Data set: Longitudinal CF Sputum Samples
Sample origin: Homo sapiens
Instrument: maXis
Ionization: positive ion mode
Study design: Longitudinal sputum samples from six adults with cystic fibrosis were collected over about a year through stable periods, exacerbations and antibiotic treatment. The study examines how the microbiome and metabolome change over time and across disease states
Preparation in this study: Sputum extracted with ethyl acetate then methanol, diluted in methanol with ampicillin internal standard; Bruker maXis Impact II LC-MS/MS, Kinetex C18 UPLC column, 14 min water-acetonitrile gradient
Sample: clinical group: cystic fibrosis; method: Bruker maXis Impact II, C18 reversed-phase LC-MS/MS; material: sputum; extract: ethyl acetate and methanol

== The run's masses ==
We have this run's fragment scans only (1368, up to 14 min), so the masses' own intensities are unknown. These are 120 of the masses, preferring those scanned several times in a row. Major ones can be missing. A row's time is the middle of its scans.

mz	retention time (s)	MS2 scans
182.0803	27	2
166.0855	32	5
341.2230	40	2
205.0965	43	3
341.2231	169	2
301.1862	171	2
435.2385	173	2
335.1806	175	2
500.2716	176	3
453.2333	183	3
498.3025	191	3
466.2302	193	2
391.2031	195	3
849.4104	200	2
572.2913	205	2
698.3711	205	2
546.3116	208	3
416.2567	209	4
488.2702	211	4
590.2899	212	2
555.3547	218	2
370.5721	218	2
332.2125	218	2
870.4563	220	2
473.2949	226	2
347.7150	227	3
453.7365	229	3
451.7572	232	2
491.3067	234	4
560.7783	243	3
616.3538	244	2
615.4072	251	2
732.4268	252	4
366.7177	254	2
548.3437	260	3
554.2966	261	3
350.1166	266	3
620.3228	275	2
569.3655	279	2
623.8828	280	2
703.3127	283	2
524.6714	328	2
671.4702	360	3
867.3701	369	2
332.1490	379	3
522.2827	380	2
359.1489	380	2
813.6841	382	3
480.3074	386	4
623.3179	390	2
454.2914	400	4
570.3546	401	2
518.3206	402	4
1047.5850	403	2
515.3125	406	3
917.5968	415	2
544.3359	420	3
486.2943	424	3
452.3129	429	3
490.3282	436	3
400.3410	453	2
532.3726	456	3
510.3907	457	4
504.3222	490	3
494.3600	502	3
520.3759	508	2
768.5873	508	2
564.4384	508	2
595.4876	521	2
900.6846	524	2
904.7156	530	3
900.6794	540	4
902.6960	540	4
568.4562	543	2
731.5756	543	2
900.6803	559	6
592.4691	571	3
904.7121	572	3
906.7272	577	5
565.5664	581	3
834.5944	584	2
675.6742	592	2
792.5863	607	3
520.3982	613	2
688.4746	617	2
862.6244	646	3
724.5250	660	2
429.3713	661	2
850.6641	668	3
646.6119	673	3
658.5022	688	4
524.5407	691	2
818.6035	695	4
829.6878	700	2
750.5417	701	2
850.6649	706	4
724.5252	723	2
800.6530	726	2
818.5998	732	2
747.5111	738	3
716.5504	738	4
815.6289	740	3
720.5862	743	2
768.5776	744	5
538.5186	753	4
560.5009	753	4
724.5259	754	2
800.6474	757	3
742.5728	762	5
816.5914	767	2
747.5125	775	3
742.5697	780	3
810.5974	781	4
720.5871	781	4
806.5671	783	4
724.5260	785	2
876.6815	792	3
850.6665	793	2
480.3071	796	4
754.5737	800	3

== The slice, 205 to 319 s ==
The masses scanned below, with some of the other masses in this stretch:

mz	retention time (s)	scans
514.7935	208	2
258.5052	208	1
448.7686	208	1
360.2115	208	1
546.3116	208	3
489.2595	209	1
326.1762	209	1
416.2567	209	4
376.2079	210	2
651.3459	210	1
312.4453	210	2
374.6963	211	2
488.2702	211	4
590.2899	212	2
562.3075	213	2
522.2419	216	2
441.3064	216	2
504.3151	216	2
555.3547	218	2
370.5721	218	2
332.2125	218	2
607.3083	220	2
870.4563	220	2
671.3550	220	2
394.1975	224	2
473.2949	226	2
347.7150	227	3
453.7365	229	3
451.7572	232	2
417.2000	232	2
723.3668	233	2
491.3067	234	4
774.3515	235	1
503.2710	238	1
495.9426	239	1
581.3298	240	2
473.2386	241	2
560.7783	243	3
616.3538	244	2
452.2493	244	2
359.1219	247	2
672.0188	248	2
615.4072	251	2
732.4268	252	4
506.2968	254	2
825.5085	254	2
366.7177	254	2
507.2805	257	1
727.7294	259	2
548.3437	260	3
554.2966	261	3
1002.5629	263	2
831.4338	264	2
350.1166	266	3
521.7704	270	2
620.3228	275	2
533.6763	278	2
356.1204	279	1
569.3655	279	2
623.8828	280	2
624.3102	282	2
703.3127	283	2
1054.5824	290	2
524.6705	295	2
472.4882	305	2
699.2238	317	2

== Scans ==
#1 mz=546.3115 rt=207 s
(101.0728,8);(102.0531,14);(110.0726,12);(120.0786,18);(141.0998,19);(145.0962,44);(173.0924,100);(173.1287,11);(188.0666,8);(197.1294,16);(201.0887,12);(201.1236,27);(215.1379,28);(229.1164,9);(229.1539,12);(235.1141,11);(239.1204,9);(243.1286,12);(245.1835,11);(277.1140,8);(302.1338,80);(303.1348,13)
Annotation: Ion formula probably C24H44N5O9+. (p = 0.65).
Annotated peaks: m/z 302.1338 C12H20N3O6+; m/z 245.1835 C12H25N2O3+; m/z 243.1286 C6H19N4O6+; m/z 229.1539 C11H21N2O3+; m/z 229.1164 C10H17N2O4+; m/z 215.1379 C10H19N2O3+; m/z 201.1236 C12H15N3+•; m/z 145.0962 C6H13N2O2+

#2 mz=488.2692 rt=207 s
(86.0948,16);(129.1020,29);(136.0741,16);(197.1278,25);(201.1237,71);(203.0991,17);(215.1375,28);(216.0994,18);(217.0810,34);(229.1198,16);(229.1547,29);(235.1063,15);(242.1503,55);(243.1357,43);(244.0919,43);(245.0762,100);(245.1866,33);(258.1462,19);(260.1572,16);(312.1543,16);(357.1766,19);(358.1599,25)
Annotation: C21H38N5O8+; most likely C21H37N5O8 as [M+H]+. No structure assigned. (p = 0.88).
Annotated peaks: m/z 358.1599 C15H24N3O7+; m/z 312.1543 C14H22N3O5+; m/z 260.1572 C11H22N3O4+; m/z 258.1462 C16H20NO2+; m/z 245.1866 C15H23N3+•; m/z 245.0762 C9H13N2O6+; m/z 244.0919 C9H14N3O5+; m/z 243.1357 C16H19O2+; m/z 235.1063 C12H15N2O3+; m/z 229.1547 C11H21N2O3+; m/z 217.0810 C8H13N2O5+; m/z 215.1375 C10H19N2O3+; m/z 201.1237 C12H15N3+•; m/z 197.1278 C10H17N2O2+; m/z 136.0741 C8H10NO+; m/z 129.1020 C6H13N2O+; m/z 86.0948 C5H12N+

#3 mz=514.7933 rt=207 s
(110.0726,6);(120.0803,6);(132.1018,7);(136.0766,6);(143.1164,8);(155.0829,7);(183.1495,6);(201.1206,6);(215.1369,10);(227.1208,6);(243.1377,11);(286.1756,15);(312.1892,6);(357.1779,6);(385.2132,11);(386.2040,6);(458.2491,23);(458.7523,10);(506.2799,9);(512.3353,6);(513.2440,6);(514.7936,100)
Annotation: Fragments with one fitting formula: 132.1018 C6H14NO2+, 120.0803 C8H10N+. Possible markers: 120.0803 (phenylalanine immonium). No confident formula. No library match.

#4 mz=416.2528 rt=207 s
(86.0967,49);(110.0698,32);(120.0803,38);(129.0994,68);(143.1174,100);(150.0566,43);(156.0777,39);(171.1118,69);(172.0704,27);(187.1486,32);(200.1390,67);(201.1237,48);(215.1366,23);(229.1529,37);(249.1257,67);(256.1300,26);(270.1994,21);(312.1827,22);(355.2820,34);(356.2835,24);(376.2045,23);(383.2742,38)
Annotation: Fragments with one fitting formula: 143.1174 C7H15N2O+, 120.0803 C8H10N+, 86.0967 C5H12N+. Possible markers: 120.0803 (phenylalanine immonium), 86.0967 (leucine or isoleucine immonium). No confident formula. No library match.

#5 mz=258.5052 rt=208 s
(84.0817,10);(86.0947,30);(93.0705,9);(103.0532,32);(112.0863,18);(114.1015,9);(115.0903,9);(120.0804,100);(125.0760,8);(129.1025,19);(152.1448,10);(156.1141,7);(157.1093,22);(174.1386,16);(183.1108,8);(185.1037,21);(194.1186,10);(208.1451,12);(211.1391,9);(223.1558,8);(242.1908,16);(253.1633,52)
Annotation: No confident formula. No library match.

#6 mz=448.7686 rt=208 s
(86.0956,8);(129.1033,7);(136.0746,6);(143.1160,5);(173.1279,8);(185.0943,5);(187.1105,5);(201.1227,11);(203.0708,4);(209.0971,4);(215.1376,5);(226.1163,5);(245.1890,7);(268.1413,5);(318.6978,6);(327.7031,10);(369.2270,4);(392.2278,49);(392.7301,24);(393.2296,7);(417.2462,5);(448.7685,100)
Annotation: Fragments with one fitting formula: 86.0956 C5H12N+. Possible markers: 86.0956 (leucine or isoleucine immonium). No confident formula. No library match.

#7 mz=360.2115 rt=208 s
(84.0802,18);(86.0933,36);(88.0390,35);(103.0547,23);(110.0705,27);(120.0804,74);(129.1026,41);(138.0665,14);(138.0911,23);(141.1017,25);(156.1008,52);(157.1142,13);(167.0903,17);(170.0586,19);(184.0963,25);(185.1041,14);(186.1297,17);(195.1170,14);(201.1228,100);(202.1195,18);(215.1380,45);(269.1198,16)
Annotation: Ion formula probably C16H30N3O6+. A better scan would help confirm this. (p = 0.79).
Annotated peaks: m/z 215.1380 C10H19N2O3+; m/z 201.1228 C9H17N2O3+; m/z 195.1170 C15H15+; m/z 184.0963 C9H14NO3+; m/z 170.0586 C11H8NO+; m/z 167.0903 C6H15O5+; m/z 156.1008 C8H14NO2+; m/z 141.1017 C7H13N2O+; m/z 138.0911 C8H12NO+; m/z 138.0665 C8H10O2+•; m/z 120.0804 C8H10N+; m/z 110.0705 C5H8N3+; m/z 103.0547 C8H7+; m/z 88.0390 C3H6NO2+; m/z 84.0802 C5H10N+
Possible structures for C16H29N3O6 [M+H]+ (probability): Asp-Ile-Ile, CCC(C)C(NC(=O)C(NC(=O)C(N)CC(=O)O)C(C)CC)C(=O)O 0.13; Asp-Ile-Leu, CCC(C)C(NC(=O)C(N)CC(=O)O)C(=O)NC(CC(C)C)C(=O)O 0.09; Asp-Leu-Leu, CC(C)CC(NC(=O)C(CC(C)C)NC(=O)C(N)CC(=O)O)C(=O)O 0.06; Asp-Leu-Ile, CCC(C)C(NC(=O)C(CC(C)C)NC(=O)C(N)CC(=O)O)C(=O)O 0.06; Leu-Asp-Leu, CC(C)CC(N)C(=O)NC(CC(=O)O)C(=O)NC(CC(C)C)C(=O)O 0.04; other 0.62

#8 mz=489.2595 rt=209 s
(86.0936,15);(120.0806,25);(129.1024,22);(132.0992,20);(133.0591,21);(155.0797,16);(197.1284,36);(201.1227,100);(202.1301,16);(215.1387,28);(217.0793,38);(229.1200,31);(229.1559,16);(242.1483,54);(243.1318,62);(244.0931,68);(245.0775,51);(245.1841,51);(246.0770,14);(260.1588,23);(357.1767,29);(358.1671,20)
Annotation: Fragments with one fitting formula: 129.1024 C6H13N2O+, 120.0806 C8H10N+. Possible markers: 120.0806 (phenylalanine immonium). No confident formula. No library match.

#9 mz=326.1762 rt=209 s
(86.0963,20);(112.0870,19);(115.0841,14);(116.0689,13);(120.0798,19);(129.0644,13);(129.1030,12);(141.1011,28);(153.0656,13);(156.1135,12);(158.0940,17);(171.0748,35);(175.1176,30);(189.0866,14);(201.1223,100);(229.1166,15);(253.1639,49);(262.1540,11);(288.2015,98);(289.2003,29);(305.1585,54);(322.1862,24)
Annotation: Fragments with one fitting formula: 129.0644 C5H9N2O2+, 120.0798 C8H10N+, 116.0689 C5H10NO2+, 86.0963 C5H12N+. Possible markers: 120.0798 (phenylalanine immonium), 86.0963 (leucine or isoleucine immonium). No confident formula. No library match.

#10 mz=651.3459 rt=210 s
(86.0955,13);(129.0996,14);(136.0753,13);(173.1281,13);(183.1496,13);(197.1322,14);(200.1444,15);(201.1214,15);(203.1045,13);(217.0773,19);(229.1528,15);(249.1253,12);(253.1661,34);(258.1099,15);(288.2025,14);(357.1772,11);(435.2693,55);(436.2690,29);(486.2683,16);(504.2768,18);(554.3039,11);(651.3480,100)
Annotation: Fragments with one fitting formula: 136.0753 C8H10NO+, 86.0955 C5H12N+. Possible markers: 136.0753 (tyrosine immonium), 86.0955 (leucine or isoleucine immonium). No confident formula. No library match.

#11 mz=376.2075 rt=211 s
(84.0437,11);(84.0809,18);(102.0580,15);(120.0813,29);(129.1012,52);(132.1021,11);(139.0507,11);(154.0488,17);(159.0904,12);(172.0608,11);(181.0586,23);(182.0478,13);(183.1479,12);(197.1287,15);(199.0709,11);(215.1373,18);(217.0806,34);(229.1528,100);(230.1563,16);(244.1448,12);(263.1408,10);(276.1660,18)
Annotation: Fragments with one fitting formula: 159.0904 C10H11N2+, 132.1021 C6H14NO2+, 84.0809 C5H10N+, 84.0437 C4H6NO+. Possible markers: 84.0809 (lysine or pipecolate immonium). No confident formula. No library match.

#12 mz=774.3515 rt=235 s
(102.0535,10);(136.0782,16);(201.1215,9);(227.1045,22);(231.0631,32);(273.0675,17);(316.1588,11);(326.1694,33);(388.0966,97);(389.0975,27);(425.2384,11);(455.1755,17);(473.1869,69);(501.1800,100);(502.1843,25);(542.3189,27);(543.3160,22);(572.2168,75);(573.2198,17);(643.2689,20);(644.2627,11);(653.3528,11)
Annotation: Fragments with one fitting formula: 102.0535 C4H8NO2+. No confident formula. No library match.

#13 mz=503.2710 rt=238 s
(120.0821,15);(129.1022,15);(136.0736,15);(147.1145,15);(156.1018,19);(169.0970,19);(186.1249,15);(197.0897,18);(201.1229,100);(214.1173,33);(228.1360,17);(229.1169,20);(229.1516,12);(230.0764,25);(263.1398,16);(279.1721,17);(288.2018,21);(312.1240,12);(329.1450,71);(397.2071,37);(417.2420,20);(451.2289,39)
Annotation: Fragments with one fitting formula: 156.1018 C8H14NO2+, 129.1022 C6H13N2O+. No confident formula. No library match.

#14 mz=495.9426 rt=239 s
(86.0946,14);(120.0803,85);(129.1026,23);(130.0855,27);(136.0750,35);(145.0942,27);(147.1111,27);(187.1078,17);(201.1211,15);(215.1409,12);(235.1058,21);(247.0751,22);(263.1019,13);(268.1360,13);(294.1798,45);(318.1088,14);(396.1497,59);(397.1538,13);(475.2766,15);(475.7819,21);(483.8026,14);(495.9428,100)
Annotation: Fragments with one fitting formula: 147.1111 C6H15N2O2+, 120.0803 C8H10N+. Possible markers: 120.0803 (phenylalanine immonium). No confident formula. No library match.

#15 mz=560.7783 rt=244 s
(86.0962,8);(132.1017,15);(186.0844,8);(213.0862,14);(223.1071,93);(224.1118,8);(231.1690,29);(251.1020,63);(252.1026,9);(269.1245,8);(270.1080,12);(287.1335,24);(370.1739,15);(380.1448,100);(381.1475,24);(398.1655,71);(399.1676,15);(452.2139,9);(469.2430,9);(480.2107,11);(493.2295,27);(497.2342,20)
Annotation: Fragments with one fitting formula: 132.1017 C6H14NO2+, 86.0962 C5H12N+. No confident formula. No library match.

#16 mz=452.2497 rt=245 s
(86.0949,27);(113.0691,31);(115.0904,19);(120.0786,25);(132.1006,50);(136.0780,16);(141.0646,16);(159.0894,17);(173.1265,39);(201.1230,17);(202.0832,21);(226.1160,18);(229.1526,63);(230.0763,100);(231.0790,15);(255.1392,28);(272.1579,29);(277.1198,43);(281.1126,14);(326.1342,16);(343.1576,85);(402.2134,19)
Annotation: Ion formula probably C20H38NO10+. This spectrum alone may not be enough to confirm it.

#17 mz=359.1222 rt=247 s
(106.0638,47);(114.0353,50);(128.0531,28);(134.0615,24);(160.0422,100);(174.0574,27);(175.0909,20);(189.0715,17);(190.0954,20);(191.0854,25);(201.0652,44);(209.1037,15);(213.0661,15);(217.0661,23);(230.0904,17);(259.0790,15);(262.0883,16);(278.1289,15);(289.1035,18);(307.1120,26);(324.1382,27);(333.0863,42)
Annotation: Fragments with one fitting formula: 106.0638 C7H8N+. No confident formula. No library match.

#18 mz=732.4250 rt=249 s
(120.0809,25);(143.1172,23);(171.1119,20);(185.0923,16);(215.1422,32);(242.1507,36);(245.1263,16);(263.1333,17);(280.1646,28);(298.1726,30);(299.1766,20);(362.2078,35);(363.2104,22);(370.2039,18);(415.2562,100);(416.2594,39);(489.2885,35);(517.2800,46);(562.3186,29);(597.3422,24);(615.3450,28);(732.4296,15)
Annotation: C36H58N7O9+; most likely C36H57N7O9 as [M+H]+. No structure assigned. A better scan would help confirm this. (p = 0.86).
Annotated peaks: m/z 732.4296 C36H58N7O9+ precursor; m/z 489.2885 C22H41N4O8+; m/z 415.2562 C24H35N2O4+; m/z 299.1766 C23H23+; m/z 280.1646 C14H22N3O3+; m/z 263.1333 C9H19N4O5+; m/z 245.1263 C14H17N2O2+; m/z 215.1422 C15H19O+; m/z 185.0923 C11H11N3+•; m/z 171.1119 C8H15N2O2+; m/z 143.1172 C7H15N2O+; m/z 120.0809 C8H10N+

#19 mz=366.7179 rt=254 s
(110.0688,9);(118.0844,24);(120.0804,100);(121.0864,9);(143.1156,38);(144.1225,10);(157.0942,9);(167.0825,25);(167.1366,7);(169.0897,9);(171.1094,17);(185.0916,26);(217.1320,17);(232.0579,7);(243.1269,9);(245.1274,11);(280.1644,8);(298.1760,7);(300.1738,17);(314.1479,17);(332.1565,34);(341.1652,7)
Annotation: Fragments with one fitting formula: 144.1225 C5H14N5+, 120.0804 C8H10N+, 118.0844 C5H12NO2+. Possible markers: 120.0804 (phenylalanine immonium). No confident formula. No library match.

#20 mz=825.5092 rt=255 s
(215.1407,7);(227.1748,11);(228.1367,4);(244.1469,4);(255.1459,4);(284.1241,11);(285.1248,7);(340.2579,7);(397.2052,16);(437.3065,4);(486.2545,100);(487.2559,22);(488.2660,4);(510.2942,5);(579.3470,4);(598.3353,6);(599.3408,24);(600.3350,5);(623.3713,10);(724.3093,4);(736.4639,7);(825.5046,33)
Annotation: Ion formula probably C39H69N8O11+. (p = 0.76).
Annotated peaks: m/z 825.5046 C39H69N8O11+ precursor; m/z 599.3408 C31H51O11+; m/z 598.3353 C23H48N7O11+; m/z 340.2579 C18H34N3O3+; m/z 228.1367 C15H18NO+; m/z 227.1748 C12H23N2O2+

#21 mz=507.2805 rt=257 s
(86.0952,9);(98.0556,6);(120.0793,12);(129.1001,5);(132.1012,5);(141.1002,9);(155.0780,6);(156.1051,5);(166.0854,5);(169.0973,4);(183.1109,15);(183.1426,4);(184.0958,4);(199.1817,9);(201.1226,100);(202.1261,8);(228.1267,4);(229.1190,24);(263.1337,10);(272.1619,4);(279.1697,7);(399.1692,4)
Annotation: C25H39N4O7+; most likely C25H38N4O7 as [M+H]+. No structure assigned. (p = 0.99).
Annotated peaks: m/z 279.1697 C15H23N2O3+; m/z 272.1619 C17H22NO2+; m/z 263.1337 C9H19N4O5+; m/z 229.1190 C13H15N3O+•; m/z 201.1226 C9H17N2O3+; m/z 184.0958 C9H14NO3+; m/z 183.1109 C9H15N2O2+; m/z 169.0973 C8H13N2O2+; m/z 166.0854 C9H12NO2+; m/z 132.1012 C6H14NO2+; m/z 120.0793 C8H10N+; m/z 86.0952 C5H12N+
Possible structures for C25H38N4O7 [M+H]+ (probability): CCC(C)C(NC(=O)C(CC(C)C)NC(=O)C(N)CC(=O)O)C(=O)NC(Cc1ccccc1)C(=O)O (in silico) 0.04; CC(C)CC(NC(=O)C(N)CC(=O)O)C(=O)NC(CC(C)C)C(=O)NC(Cc1ccccc1)C(=O)O (in silico) 0.03; CCC(C)C(NC(=O)C(N)CC(=O)O)C(=O)NC(C(=O)NC(Cc1ccccc1)C(=O)O)C(C)CC (in silico) 0.03; other 0.90

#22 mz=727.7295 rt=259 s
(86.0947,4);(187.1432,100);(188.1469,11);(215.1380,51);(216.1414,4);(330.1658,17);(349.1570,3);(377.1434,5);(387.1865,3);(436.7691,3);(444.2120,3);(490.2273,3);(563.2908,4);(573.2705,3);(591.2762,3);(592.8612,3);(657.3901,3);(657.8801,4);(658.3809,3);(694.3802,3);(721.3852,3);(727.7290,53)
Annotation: Ranked ion formulas (unconfirmed): C45H95N2O4+ 0.11. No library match.

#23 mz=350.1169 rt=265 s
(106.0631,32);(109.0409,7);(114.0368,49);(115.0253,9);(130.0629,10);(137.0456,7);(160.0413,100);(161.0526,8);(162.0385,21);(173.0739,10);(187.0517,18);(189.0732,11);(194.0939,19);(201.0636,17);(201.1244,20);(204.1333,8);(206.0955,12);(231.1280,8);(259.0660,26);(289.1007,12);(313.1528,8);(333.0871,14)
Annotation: [M+H]+ of C16H19N3O4S; a weak lead is Ampicillin, CC1(C)SC2C(NC(=O)C(N)c3ccccc3)C(=O)N2C1C(=O)O or something close to it. (p = 0.58). Likely class: Lactams.
Annotated peaks: m/z 333.0871 C16H17N2O4S+; m/z 289.1007 C15H17N2O2S+; m/z 259.0660 C14H13NO2S+•; m/z 201.1244 C12H15N3+•; m/z 201.0636 C11H9N2O2+; m/z 187.0517 C7H11N2O2S+; m/z 173.0739 C7H13N2OS+; m/z 160.0413 C6H10NO2S+; m/z 114.0368 C5H8NS+

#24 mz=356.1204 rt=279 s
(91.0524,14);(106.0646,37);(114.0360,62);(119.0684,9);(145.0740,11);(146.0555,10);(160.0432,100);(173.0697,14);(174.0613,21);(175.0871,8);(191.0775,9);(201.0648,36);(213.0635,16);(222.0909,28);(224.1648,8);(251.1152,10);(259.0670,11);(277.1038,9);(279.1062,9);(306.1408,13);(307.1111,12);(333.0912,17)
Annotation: Fragments with one fitting formula: 106.0646 C7H8N+. No confident formula. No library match.

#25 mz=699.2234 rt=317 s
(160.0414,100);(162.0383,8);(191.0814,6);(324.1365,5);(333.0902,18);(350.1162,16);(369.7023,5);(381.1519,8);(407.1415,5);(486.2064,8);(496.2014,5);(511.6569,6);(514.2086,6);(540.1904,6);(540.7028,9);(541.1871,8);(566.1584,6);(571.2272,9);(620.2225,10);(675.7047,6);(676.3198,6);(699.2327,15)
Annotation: Likely CC1(C)SC(C(NC(=O)C(N)c2ccccc2)C(=O)NC(C(=O)NC2C(=O)N3C2SC(C)(C)C3C(=O)O)c2ccccc2)NC1C(=O)O or a close isomer (C32H38N6O8S2, [M+H]+). (p = 0.72).
Annotated peaks: m/z 191.0814 C10H11N2O2+; m/z 162.0383 C5H8NO5+; m/z 160.0414 C6H10NO2S+

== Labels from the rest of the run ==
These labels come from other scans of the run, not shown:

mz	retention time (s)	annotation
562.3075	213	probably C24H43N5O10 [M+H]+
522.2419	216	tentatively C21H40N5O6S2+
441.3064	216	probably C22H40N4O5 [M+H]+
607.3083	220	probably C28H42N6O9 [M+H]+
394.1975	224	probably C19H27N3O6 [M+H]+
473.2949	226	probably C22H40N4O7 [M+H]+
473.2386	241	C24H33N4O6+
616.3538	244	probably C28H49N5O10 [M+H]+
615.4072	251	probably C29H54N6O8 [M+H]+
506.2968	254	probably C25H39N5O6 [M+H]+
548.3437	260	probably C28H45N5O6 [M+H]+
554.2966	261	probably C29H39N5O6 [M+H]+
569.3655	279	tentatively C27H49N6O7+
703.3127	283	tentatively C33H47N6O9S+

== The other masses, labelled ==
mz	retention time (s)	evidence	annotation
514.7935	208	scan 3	unlabelled
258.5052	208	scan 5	unlabelled
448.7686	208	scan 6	unlabelled
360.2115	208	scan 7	tentatively C16H30N3O6+
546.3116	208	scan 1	tentatively C24H44N5O9+
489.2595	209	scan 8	unlabelled
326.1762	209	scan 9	unlabelled
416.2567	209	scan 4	unlabelled
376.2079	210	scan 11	unlabelled
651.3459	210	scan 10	unlabelled
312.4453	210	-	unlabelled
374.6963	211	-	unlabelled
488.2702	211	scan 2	probably C21H37N5O8 [M+H]+
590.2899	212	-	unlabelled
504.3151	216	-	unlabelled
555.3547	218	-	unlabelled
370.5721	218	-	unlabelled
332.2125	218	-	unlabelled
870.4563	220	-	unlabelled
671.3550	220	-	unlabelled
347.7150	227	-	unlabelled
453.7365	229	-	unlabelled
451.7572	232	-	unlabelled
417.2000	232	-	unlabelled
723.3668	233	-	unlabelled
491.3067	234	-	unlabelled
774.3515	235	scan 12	unlabelled
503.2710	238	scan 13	unlabelled
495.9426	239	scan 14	unlabelled
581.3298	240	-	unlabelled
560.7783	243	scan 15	unlabelled
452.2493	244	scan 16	tentatively C20H38NO10+
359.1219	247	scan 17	unlabelled
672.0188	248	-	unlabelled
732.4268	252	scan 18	probably C36H57N7O9 [M+H]+
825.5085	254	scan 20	tentatively C39H69N8O11+
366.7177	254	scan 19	unlabelled
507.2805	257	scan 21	probably C25H38N4O7 [M+H]+
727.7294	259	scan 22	unlabelled
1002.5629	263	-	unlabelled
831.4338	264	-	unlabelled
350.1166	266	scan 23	tentatively Ampicillin or an isomer, C16H19N3O4S [M+H]+
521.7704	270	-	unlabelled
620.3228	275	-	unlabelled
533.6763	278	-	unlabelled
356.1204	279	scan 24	unlabelled
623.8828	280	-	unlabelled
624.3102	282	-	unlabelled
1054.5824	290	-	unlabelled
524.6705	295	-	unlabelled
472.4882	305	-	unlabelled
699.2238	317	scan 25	likely CC1(C)SC(C(NC(=O)C(N)c2ccccc2)C(=O)NC(C(=O)NC2C(=O)N3C2SC(C)(C)C3C(=O)O)c2ccccc2)NC1C(=O)O or an isomer, C32H38N6O8S2 [M+H]+